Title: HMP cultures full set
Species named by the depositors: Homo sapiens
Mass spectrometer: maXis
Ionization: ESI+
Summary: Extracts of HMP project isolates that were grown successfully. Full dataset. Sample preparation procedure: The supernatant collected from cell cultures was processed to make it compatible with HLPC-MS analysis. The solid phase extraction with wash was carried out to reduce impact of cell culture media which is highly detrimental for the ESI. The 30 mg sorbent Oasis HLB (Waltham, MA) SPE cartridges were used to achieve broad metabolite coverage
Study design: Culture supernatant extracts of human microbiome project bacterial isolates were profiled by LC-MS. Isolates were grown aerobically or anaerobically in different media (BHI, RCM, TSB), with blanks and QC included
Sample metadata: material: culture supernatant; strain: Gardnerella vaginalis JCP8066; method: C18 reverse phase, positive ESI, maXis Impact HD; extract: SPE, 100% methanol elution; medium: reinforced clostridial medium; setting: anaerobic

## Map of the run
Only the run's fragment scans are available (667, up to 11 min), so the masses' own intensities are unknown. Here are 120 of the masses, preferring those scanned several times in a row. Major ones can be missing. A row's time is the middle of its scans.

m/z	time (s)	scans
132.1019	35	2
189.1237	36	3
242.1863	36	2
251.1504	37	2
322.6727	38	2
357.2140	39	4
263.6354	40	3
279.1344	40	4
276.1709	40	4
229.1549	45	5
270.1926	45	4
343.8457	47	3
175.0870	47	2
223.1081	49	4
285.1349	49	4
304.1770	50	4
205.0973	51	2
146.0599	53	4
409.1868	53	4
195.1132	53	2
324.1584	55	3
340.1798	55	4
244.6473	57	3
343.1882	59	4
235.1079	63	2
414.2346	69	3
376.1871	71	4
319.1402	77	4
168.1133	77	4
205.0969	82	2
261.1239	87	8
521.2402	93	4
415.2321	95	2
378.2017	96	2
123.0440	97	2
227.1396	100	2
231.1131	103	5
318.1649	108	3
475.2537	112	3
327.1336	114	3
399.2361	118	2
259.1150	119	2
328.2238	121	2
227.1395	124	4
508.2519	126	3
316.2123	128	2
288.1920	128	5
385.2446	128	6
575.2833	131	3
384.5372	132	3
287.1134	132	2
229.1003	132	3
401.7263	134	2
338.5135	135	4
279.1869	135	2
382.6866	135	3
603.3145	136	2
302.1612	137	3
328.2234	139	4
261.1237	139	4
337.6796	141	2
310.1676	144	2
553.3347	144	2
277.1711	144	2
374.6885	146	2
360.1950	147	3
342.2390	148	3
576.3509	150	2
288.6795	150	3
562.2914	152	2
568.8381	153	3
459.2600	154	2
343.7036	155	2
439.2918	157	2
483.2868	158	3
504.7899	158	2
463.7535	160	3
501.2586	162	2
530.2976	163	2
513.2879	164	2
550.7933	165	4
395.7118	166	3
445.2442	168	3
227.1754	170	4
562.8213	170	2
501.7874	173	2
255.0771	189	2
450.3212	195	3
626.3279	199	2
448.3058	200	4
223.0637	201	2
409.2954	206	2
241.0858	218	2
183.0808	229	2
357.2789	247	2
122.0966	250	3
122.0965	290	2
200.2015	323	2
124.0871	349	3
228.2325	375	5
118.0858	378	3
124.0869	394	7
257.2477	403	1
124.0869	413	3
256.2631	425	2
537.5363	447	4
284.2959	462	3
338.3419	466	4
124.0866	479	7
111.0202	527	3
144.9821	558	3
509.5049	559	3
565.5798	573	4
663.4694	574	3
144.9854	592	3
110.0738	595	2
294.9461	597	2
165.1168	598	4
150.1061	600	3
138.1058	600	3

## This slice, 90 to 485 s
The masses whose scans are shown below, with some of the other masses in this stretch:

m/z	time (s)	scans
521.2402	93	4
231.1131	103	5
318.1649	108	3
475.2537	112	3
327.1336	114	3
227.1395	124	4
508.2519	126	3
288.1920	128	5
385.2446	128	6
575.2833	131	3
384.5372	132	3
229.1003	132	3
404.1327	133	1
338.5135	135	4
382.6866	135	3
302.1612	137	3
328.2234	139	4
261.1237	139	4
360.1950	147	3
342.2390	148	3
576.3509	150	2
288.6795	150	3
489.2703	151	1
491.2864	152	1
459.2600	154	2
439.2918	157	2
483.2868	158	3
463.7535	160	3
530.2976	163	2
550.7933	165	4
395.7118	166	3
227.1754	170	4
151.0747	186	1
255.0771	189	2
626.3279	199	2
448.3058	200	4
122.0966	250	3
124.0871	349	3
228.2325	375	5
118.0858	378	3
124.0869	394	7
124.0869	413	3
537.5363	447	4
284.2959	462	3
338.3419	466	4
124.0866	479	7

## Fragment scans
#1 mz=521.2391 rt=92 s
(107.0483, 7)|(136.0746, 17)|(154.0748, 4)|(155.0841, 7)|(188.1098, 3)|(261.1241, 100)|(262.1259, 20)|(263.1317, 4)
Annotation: The ion is C28H33N4O6+. Likely class: Carboxylic acids and derivatives.
Fragment ions: 107.0483: C7H7O+; 261.1241: C14H17N2O3+

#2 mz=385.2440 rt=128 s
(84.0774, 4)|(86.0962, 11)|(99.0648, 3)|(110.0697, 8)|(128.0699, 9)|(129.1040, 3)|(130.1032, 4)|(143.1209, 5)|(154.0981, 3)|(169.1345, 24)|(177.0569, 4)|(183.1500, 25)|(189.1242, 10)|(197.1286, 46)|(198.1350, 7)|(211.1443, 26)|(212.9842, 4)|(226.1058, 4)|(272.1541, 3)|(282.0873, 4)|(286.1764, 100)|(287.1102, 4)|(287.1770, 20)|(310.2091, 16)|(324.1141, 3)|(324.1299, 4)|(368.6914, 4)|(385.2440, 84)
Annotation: C18H33N4O5+; most likely C18H32N4O5 as [M+H]+. No structure assigned. Likely class: Polypeptides.
Fragment ions: 86.0962: C5H12N+; 128.0699: C6H10NO2+; 169.1345: C9H17N2O+; 183.1500: C10H19N2O+; 189.1242: C8H17N2O3+; 197.1286: C10H17N2O2+; 211.1443: C11H19N2O2+; 286.1764: C13H24N3O4+ loss of C5H9NO; 385.2440: C18H33N4O5+ (precursor)
Candidates for C18H32N4O5 [M+H]+, with the chance of each: CC(C)CC(NC(=O)C1CCCN1C(=O)C(N)C(C)C)C(=O)NCC(=O)O (in silico): 15%; CCC(C)C(NC(=O)C1CCCN1C(=O)C(N)C(C)C)C(=O)NCC(=O)O (in silico): 4%; other: 81%

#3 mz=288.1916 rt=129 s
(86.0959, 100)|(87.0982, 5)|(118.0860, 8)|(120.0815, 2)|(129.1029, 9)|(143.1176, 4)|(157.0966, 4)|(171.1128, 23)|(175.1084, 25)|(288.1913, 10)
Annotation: C13H26N3O4+; most likely C13H25N3O4 as [M+H]+. No structure assigned. Likely class: Polypeptides.
Fragment ions: 86.0959: C5H12N+; 118.0860: C5H12NO2+; 129.1029: C6H13N2O+; 157.0966: C7H13N2O2+; 171.1128: C8H15N2O2+; 175.1084: C7H15N2O3+; 288.1913: C13H26N3O4+ (precursor)
Candidates for C13H25N3O4 [M+H]+, with the chance of each: Leu-Gly-Val, CC(C)CC(N)C(=O)NCC(=O)NC(C(=O)O)C(C)C: 28%; Ile-Gly-Val, CCC(C)C(N)C(=O)NCC(=O)NC(C(=O)O)C(C)C: 17%; other: 55%

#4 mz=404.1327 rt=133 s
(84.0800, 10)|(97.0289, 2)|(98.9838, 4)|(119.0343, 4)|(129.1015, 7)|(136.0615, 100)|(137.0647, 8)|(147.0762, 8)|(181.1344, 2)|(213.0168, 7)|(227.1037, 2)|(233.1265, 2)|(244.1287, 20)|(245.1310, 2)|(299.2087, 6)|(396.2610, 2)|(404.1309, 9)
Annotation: C14H23N5O7P+; most likely C14H22N5O7P as [M+H]+. No structure assigned. Likely class: Purine nucleotides.
Fragment ions: 84.0800: C5H10N+; 129.1015: C6H13N2O+; 147.0762: C5H11N2O3+; 244.1287: C10H18N3O4+; 404.1309: C14H23N5O7P+ (precursor)

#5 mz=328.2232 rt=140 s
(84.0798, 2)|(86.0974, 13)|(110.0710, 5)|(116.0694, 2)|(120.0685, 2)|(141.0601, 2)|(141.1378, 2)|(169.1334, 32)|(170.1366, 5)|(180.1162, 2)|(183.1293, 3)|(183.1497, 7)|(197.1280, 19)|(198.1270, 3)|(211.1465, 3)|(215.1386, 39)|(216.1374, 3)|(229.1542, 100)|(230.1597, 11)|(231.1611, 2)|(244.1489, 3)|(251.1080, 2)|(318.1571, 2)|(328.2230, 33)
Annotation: C16H30N3O4+; most likely C16H29N3O4 as [M+H]+. No structure assigned.
Fragment ions: 86.0974: C5H12N+; 110.0710: C5H8N3+; 169.1334: C9H17N2O+; 183.1497: C10H19N2O+; 197.1280: C10H17N2O2+; 215.1386: C10H19N2O3+; 229.1542: C11H21N2O3+ loss of C5H9NO; 328.2230: C16H30N3O4+ (precursor)
Candidates for C16H29N3O4 [M+H]+, with the chance of each: Diprotin B, CC(C)CC(NC(=O)C1CCCN1C(=O)C(N)C(C)C)C(=O)O: 50%; CCC(C)C(NC(=O)C1CCCN1C(=O)C(N)C(C)C)C(=O)O: 31%; other: 19%

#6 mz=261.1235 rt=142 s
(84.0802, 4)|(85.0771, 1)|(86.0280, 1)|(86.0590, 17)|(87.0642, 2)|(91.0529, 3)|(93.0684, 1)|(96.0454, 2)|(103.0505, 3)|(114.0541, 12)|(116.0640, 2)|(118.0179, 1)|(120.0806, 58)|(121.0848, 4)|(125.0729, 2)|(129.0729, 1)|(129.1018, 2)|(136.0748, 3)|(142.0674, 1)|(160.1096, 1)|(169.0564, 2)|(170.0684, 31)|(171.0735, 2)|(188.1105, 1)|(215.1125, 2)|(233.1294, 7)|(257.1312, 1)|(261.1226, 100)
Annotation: Formula C14H16N2O3, ion [M+H]+. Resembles cyclo(Phe-4-Hyp) (O=C1NC(Cc2ccccc2)C(=O)N2CC(O)CC12) but not peak for peak; possibly an isomer. Belongs to Organic acids and derivatives / Carboxylic acids and derivatives.
Fragment ions: 114.0541: C5H8NO2+; 120.0806: C8H10N+; 170.0684: C7H10N2O3+•; 233.1294: C13H17N2O2+ loss of CO; 261.1226: C14H17N2O3+ (precursor)

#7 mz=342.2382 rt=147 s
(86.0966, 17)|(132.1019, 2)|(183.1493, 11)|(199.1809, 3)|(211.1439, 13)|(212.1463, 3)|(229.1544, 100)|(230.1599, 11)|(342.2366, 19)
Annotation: Neutral formula C17H31N3O4 ([M+H]+); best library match diprotin A, SMILES CCC(C)C(N)C(=O)N1CCCC1C(=O)NC(C(=O)O)C(C)CC. A positional isomer or stereoisomer could give the same spectrum. (Organic acids and derivatives / Carboxylic acids and derivatives).
Fragment ions: 86.0966: C5H12N+; 132.1019: C6H14NO2+; 183.1493: C10H19N2O+; 211.1439: C11H19N2O2+; 229.1544: C11H21N2O3+; 342.2366: C17H32N3O4+ (precursor)

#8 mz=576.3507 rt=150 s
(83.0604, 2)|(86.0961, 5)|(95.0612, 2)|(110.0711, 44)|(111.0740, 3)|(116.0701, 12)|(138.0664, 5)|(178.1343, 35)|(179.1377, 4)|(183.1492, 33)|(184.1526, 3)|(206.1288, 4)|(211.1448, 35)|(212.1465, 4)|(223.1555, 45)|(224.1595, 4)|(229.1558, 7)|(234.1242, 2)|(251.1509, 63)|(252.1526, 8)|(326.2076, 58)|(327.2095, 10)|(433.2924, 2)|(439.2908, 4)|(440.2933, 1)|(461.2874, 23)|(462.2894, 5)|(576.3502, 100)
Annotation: C28H46N7O6+; most likely C28H45N7O6 as [M+H]+. No structure assigned. Likely class: Polypeptides.
Fragment ions: 86.0961: C5H12N+; 110.0711: C5H8N3+; 116.0701: C5H10NO2+; 138.0664: C6H8N3O+; 178.1343: C10H16N3+; 183.1492: C10H19N2O+; 206.1288: C11H16N3O+; 211.1448: C11H19N2O2+; 229.1558: C11H21N2O3+; 251.1509: C12H19N4O2+; 439.2908: C22H39N4O5+; 576.3502: C28H46N7O6+ (precursor)
Candidates for C28H45N7O6 [M+H]+, with the chance of each: CC(C)CC(NC(=O)C1CCCN1C(=O)C(CC(C)C)NC(=O)C(N)Cc1cnc[nH]1)C(=O)N1CCCC1C(=O)O: 13%; CCC(C)C(NC(=O)C1CCCN1C(=O)C(NC(=O)C(N)Cc1cnc[nH]1)C(C)CC)C(=O)N1CCCC1C(=O)O (in silico): 4%; CCC(C)C(NC(=O)C(N)Cc1cnc[nH]1)C(=O)N1CCCC1C(=O)NC(CC(C)C)C(=O)N1CCCC1C(=O)O (in silico): 3%; other: 80%

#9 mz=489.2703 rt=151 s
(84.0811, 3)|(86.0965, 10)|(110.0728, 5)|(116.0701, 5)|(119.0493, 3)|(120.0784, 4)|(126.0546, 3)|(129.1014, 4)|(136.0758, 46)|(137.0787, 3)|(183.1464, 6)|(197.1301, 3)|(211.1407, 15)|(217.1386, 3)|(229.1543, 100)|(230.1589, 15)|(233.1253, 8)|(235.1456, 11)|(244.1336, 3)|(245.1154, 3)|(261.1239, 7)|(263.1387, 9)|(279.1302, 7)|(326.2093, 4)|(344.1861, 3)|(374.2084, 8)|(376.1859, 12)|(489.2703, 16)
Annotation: C25H37N4O6+; most likely C25H36N4O6 as [M+H]+. No structure assigned.
Fragment ions: 86.0965: C5H12N+; 116.0701: C5H10NO2+; 136.0758: C8H10NO+; 211.1407: C6H19N4O4+; 229.1543: C11H21N2O3+; 233.1253: C8H17N4O4+; 235.1456: C13H19N2O2+; 261.1239: C14H17N2O3+; 263.1387: C14H19N2O3+; 279.1302: C9H19N4O6+; 374.2084: C20H28N3O4+; 376.1859: C19H26N3O5+; 489.2703: C25H37N4O6+ (precursor)

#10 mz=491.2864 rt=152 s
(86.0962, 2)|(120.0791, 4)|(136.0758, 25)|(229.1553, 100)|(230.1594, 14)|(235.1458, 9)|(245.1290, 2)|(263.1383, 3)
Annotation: The ion is C25H39N4O6+.
Fragment ions: 136.0758: C8H10NO+; 229.1553: C11H21N2O3+; 235.1458: C13H19N2O2+

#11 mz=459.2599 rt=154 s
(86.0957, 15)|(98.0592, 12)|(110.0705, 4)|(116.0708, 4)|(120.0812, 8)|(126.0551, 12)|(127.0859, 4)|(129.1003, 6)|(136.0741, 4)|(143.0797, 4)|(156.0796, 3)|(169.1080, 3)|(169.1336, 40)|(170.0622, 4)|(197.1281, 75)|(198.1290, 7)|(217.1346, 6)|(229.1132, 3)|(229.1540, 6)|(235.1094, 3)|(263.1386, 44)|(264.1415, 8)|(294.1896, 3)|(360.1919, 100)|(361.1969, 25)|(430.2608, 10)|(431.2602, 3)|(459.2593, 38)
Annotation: C24H35N4O5+; most likely C24H34N4O5 as [M+H]+. No structure assigned. Likely class: Polypeptides.
Fragment ions: 86.0957: C5H12N+; 98.0592: C5H8NO+; 110.0705: C5H8N3+; 116.0708: C5H10NO2+; 120.0812: C8H10N+; 126.0551: C6H8NO2+; 169.1336: C9H17N2O+; 197.1281: C10H17N2O2+; 217.1346: C13H17N2O+; 229.1540: C11H21N2O3+; 263.1386: C14H19N2O3+; 360.1919: C19H26N3O4+ loss of C5H9NO; 459.2593: C24H35N4O5+ (precursor)
Candidates for C24H34N4O5 [M+H]+, with the chance of each: CC(C)C(N)C(=O)N1CCCC1C(=O)N1CCCC1C(=O)NC(Cc1ccccc1)C(=O)O (in silico): 23%; other: 77%

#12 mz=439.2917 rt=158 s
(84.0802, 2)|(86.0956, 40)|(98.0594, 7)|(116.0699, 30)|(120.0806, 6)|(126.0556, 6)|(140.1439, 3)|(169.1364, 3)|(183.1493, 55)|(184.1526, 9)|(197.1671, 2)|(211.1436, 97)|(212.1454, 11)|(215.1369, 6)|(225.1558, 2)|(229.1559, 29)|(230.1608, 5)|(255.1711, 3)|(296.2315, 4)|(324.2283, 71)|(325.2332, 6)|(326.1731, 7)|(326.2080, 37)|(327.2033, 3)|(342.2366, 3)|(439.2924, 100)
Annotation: C22H39N4O5+; most likely C22H38N4O5 as [M+H]+. No structure assigned. Likely class: Polypeptides.
Fragment ions: 86.0956: C5H12N+; 98.0594: C5H8NO+; 116.0699: C5H10NO2+; 120.0806: C8H10N+; 126.0556: C6H8NO2+; 183.1493: C10H19N2O+; 211.1436: C11H19N2O2+; 229.1559: C11H21N2O3+; 324.2283: C17H30N3O3+; 326.1731: C15H24N3O5+; 326.2080: C16H28N3O4+; 439.2924: C22H39N4O5+ (precursor)
Candidates for C22H38N4O5 [M+H]+, with the chance of each: CC(C)CC(N)C(=O)N1CCCC1C(=O)NC(CC(C)C)C(=O)N1CCCC1C(=O)O (in silico): 7%; CCC(C)C(N)C(=O)N1CCCC1C(=O)NC(CC(C)C)C(=O)N1CCCC1C(=O)O (in silico): 4%; CCC(C)C(NC(=O)C1CCCN1C(=O)C(N)CC(C)C)C(=O)N1CCCC1C(=O)O (in silico): 3%; other: 86%

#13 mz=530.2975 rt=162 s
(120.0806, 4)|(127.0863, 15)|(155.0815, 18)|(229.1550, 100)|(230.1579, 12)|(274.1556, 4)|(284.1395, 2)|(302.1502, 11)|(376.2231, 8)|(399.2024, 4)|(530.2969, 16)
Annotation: C27H40N5O6+; most likely C27H39N5O6 as [M+H]+. No structure assigned. Likely class: Polypeptides.
Fragment ions: 120.0806: C8H10N+; 127.0863: C6H11N2O+; 155.0815: C7H11N2O2+; 229.1550: C11H21N2O3+; 302.1502: C16H20N3O3+; 376.2231: C20H30N3O4+; 399.2024: C21H27N4O4+; 530.2969: C27H40N5O6+ (precursor)
Candidates for C27H39N5O6 [M+H]+, with the chance of each: CCC(C)C(NC(=O)C1CCCN1C(=O)C(Cc1ccccc1)NC(=O)C1CCCN1C(=O)CN)C(=O)O: 49%; CC(C)CC(NC(=O)C1CCCN1C(=O)C(Cc1ccccc1)NC(=O)C1CCCN1C(=O)CN)C(=O)O: 21%; other: 30%

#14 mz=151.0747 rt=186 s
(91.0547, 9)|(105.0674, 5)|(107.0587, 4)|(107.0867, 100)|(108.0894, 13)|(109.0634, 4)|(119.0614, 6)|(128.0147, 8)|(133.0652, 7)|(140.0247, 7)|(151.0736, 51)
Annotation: Putatively Hydrocinnamic acid (C9H10O2, [M+H]+): c1ccccc1CCC(=O)O Ambiguous: 3,4-Dimethylbenzoic acid (Cc1ccc(C(=O)O)cc1C) fits too. Belongs to Phenylpropanoids and polyketides / Phenylpropanoic acids.
Fragment ions: 91.0547: C7H7+ loss of C2H4O2; 107.0867: C8H11+ loss of CO2; 133.0652: C9H9O+ loss of H2O; 151.0736: C9H11O2+ (precursor)

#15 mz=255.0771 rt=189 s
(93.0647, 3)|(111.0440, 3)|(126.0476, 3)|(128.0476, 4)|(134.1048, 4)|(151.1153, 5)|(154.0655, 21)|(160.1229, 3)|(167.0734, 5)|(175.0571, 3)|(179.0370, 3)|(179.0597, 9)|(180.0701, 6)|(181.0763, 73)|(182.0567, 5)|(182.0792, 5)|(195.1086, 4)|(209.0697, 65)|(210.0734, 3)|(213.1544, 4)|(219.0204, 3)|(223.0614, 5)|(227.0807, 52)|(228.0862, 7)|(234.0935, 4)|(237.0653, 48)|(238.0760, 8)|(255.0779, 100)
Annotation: C14H11N2O3+; most likely C14H10N2O3 as [M+H]+. No structure assigned.
Fragment ions: 111.0440: C6H7O2+; 154.0655: C11H8N+; 179.0597: C12H7N2+ loss of C2H4O3; 181.0763: C12H9N2+ loss of C2H2O3; 209.0697: C13H9N2O+ loss of CH2O2; 227.0807: C13H11N2O2+ loss of CO; 237.0653: C14H9N2O2+ loss of H2O; 255.0779: C14H11N2O3+ (precursor)
Candidates for C14H10N2O3 [M+H]+, with the chance of each: 9H-Pyrido(3,4-b)indole-3-carboxylic acid, 1-acetyl-, CC(=O)c1nc(C(=O)O)cc2c1[nH]c1ccccc12: 15%; O=C(O)c1cc2c([nH]c3ccccc32)c(C=CO)n1 (in silico): 10%; other: 75%

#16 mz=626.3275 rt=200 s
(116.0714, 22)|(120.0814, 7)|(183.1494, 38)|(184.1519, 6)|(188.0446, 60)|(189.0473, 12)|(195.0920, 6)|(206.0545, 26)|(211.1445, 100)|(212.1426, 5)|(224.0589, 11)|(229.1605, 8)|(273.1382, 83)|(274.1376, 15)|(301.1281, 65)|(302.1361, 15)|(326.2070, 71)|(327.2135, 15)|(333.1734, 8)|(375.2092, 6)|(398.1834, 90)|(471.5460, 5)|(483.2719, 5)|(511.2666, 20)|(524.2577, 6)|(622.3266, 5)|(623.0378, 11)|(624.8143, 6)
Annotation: C31H44N7O7+; most likely C31H43N7O7 as [M+H]+. No structure assigned.
Fragment ions: 116.0714: C5H10NO2+; 120.0814: C8H10N+; 183.1494: C10H19N2O+; 188.0446: C9H6N3O2+; 195.0920: C13H11N2+; 211.1445: C11H19N2O2+; 212.1426: C15H18N+; 224.0589: C13H8N2O2+•; 273.1382: C19H17N2+; 398.1834: C20H24N5O4+; 524.2577: C26H34N7O5+

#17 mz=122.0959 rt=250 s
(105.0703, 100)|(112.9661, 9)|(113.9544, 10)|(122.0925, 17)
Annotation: The ion is C8H12N+.
Fragment ions: 105.0703: C8H9+ loss of NH3

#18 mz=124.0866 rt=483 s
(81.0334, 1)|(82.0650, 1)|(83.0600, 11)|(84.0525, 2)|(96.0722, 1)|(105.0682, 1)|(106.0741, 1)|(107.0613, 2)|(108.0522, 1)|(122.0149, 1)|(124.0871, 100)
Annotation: The ion is C6H10N3+.
Fragment ions: 82.0650: C5H8N+ loss of CH2N2; 83.0600: C4H7N2+ loss of C2H3N; 107.0613: C6H7N2+ loss of NH3; 124.0871: C6H10N3+ (precursor)

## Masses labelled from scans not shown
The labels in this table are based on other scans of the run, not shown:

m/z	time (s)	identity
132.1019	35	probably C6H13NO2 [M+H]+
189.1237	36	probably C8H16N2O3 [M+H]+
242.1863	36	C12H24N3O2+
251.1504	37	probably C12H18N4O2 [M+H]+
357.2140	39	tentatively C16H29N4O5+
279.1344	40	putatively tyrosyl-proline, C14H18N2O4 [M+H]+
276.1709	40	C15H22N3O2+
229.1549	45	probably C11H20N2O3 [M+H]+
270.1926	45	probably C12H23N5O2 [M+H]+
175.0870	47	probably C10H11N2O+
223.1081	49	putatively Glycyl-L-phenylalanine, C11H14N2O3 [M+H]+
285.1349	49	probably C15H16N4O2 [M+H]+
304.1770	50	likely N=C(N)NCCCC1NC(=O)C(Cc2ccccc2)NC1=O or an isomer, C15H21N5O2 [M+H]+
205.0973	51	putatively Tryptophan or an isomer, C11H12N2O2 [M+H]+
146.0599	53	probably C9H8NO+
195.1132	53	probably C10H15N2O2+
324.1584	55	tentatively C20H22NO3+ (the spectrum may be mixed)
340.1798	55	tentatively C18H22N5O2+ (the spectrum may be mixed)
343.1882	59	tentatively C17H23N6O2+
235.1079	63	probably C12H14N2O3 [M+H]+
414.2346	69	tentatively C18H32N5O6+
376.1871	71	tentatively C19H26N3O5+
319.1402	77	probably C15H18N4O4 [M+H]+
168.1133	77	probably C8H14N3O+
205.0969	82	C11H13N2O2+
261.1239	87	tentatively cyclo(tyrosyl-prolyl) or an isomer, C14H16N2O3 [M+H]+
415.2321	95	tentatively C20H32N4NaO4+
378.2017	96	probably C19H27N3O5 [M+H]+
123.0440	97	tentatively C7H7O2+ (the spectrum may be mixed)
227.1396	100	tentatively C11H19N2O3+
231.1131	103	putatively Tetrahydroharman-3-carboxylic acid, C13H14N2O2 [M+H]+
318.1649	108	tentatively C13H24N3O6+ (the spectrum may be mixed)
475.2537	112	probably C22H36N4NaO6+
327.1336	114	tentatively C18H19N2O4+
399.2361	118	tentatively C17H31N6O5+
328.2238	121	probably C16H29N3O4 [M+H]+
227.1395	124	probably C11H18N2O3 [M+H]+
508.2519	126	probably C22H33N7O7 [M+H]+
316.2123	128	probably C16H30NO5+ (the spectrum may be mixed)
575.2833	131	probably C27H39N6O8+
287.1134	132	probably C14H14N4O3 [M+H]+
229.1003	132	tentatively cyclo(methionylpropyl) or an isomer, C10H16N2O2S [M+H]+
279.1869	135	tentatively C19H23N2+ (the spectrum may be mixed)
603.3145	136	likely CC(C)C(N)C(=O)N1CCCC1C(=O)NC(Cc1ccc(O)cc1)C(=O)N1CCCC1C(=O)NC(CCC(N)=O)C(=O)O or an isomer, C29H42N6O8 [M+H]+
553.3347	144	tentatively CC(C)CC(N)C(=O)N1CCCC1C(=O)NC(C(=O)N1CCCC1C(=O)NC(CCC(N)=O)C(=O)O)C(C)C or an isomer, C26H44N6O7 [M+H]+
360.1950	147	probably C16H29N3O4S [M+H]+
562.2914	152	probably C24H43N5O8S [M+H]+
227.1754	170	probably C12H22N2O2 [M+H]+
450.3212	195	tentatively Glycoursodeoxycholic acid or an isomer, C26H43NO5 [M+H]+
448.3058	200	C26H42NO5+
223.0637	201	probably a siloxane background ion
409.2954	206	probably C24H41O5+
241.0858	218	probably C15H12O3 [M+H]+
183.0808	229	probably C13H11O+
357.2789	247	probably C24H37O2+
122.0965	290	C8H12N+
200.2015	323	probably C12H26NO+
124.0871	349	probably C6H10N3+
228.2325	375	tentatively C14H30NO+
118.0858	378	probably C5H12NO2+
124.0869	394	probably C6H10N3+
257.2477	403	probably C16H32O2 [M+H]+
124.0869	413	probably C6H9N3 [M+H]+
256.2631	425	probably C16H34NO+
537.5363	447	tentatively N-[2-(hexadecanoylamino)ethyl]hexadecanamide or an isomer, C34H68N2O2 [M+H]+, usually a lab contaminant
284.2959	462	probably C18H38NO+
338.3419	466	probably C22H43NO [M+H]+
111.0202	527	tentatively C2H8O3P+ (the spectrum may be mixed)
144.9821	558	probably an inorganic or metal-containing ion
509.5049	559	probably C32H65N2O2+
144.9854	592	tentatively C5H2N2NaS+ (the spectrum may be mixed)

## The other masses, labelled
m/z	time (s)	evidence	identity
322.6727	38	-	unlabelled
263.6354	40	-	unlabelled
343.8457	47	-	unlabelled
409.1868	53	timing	probably [2M+H]+ of the molecule that gives 205.0973 (putatively Tryptophan or an isomer)
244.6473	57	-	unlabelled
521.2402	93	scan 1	C28H33N4O6+
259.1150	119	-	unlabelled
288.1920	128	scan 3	probably C13H25N3O4 [M+H]+
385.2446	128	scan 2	probably C18H32N4O5 [M+H]+
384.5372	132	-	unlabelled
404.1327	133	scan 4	probably C14H22N5O7P [M+H]+
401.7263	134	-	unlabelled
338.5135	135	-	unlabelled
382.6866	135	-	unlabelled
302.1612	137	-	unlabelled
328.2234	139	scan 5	probably C16H29N3O4 [M+H]+
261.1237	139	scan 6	tentatively cyclo(Phe-4-Hyp) or an isomer, C14H16N2O3 [M+H]+
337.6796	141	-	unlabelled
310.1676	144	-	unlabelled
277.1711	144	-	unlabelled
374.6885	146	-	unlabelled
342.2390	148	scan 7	putatively diprotin A or an isomer, C17H31N3O4 [M+H]+
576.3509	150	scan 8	probably C28H45N7O6 [M+H]+
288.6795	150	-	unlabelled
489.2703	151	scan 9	probably C25H36N4O6 [M+H]+
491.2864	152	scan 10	C25H39N4O6+
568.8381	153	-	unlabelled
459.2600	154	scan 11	probably C24H34N4O5 [M+H]+
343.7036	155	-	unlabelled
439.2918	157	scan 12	probably C22H38N4O5 [M+H]+
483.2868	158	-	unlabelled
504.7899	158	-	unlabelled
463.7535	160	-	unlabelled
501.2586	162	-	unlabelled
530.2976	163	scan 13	probably C27H39N5O6 [M+H]+
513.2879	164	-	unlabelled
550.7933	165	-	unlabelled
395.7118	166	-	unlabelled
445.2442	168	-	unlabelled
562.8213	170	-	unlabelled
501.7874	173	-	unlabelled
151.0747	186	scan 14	putatively Hydrocinnamic acid or an isomer, C9H10O2 [M+H]+
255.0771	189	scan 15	probably C14H10N2O3 [M+H]+
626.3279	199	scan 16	probably C31H43N7O7 [M+H]+
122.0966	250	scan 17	C8H12N+
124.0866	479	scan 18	C6H10N3+
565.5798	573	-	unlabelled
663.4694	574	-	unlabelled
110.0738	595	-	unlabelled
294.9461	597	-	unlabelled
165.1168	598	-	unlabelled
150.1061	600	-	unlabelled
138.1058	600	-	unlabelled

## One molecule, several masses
- At 51 s, 2 masses probably come from one molecule, putatively Tryptophan or an isomer (C11H12N2O2): 205.0973 [M+H]+ and 409.1868 [2M+H]+.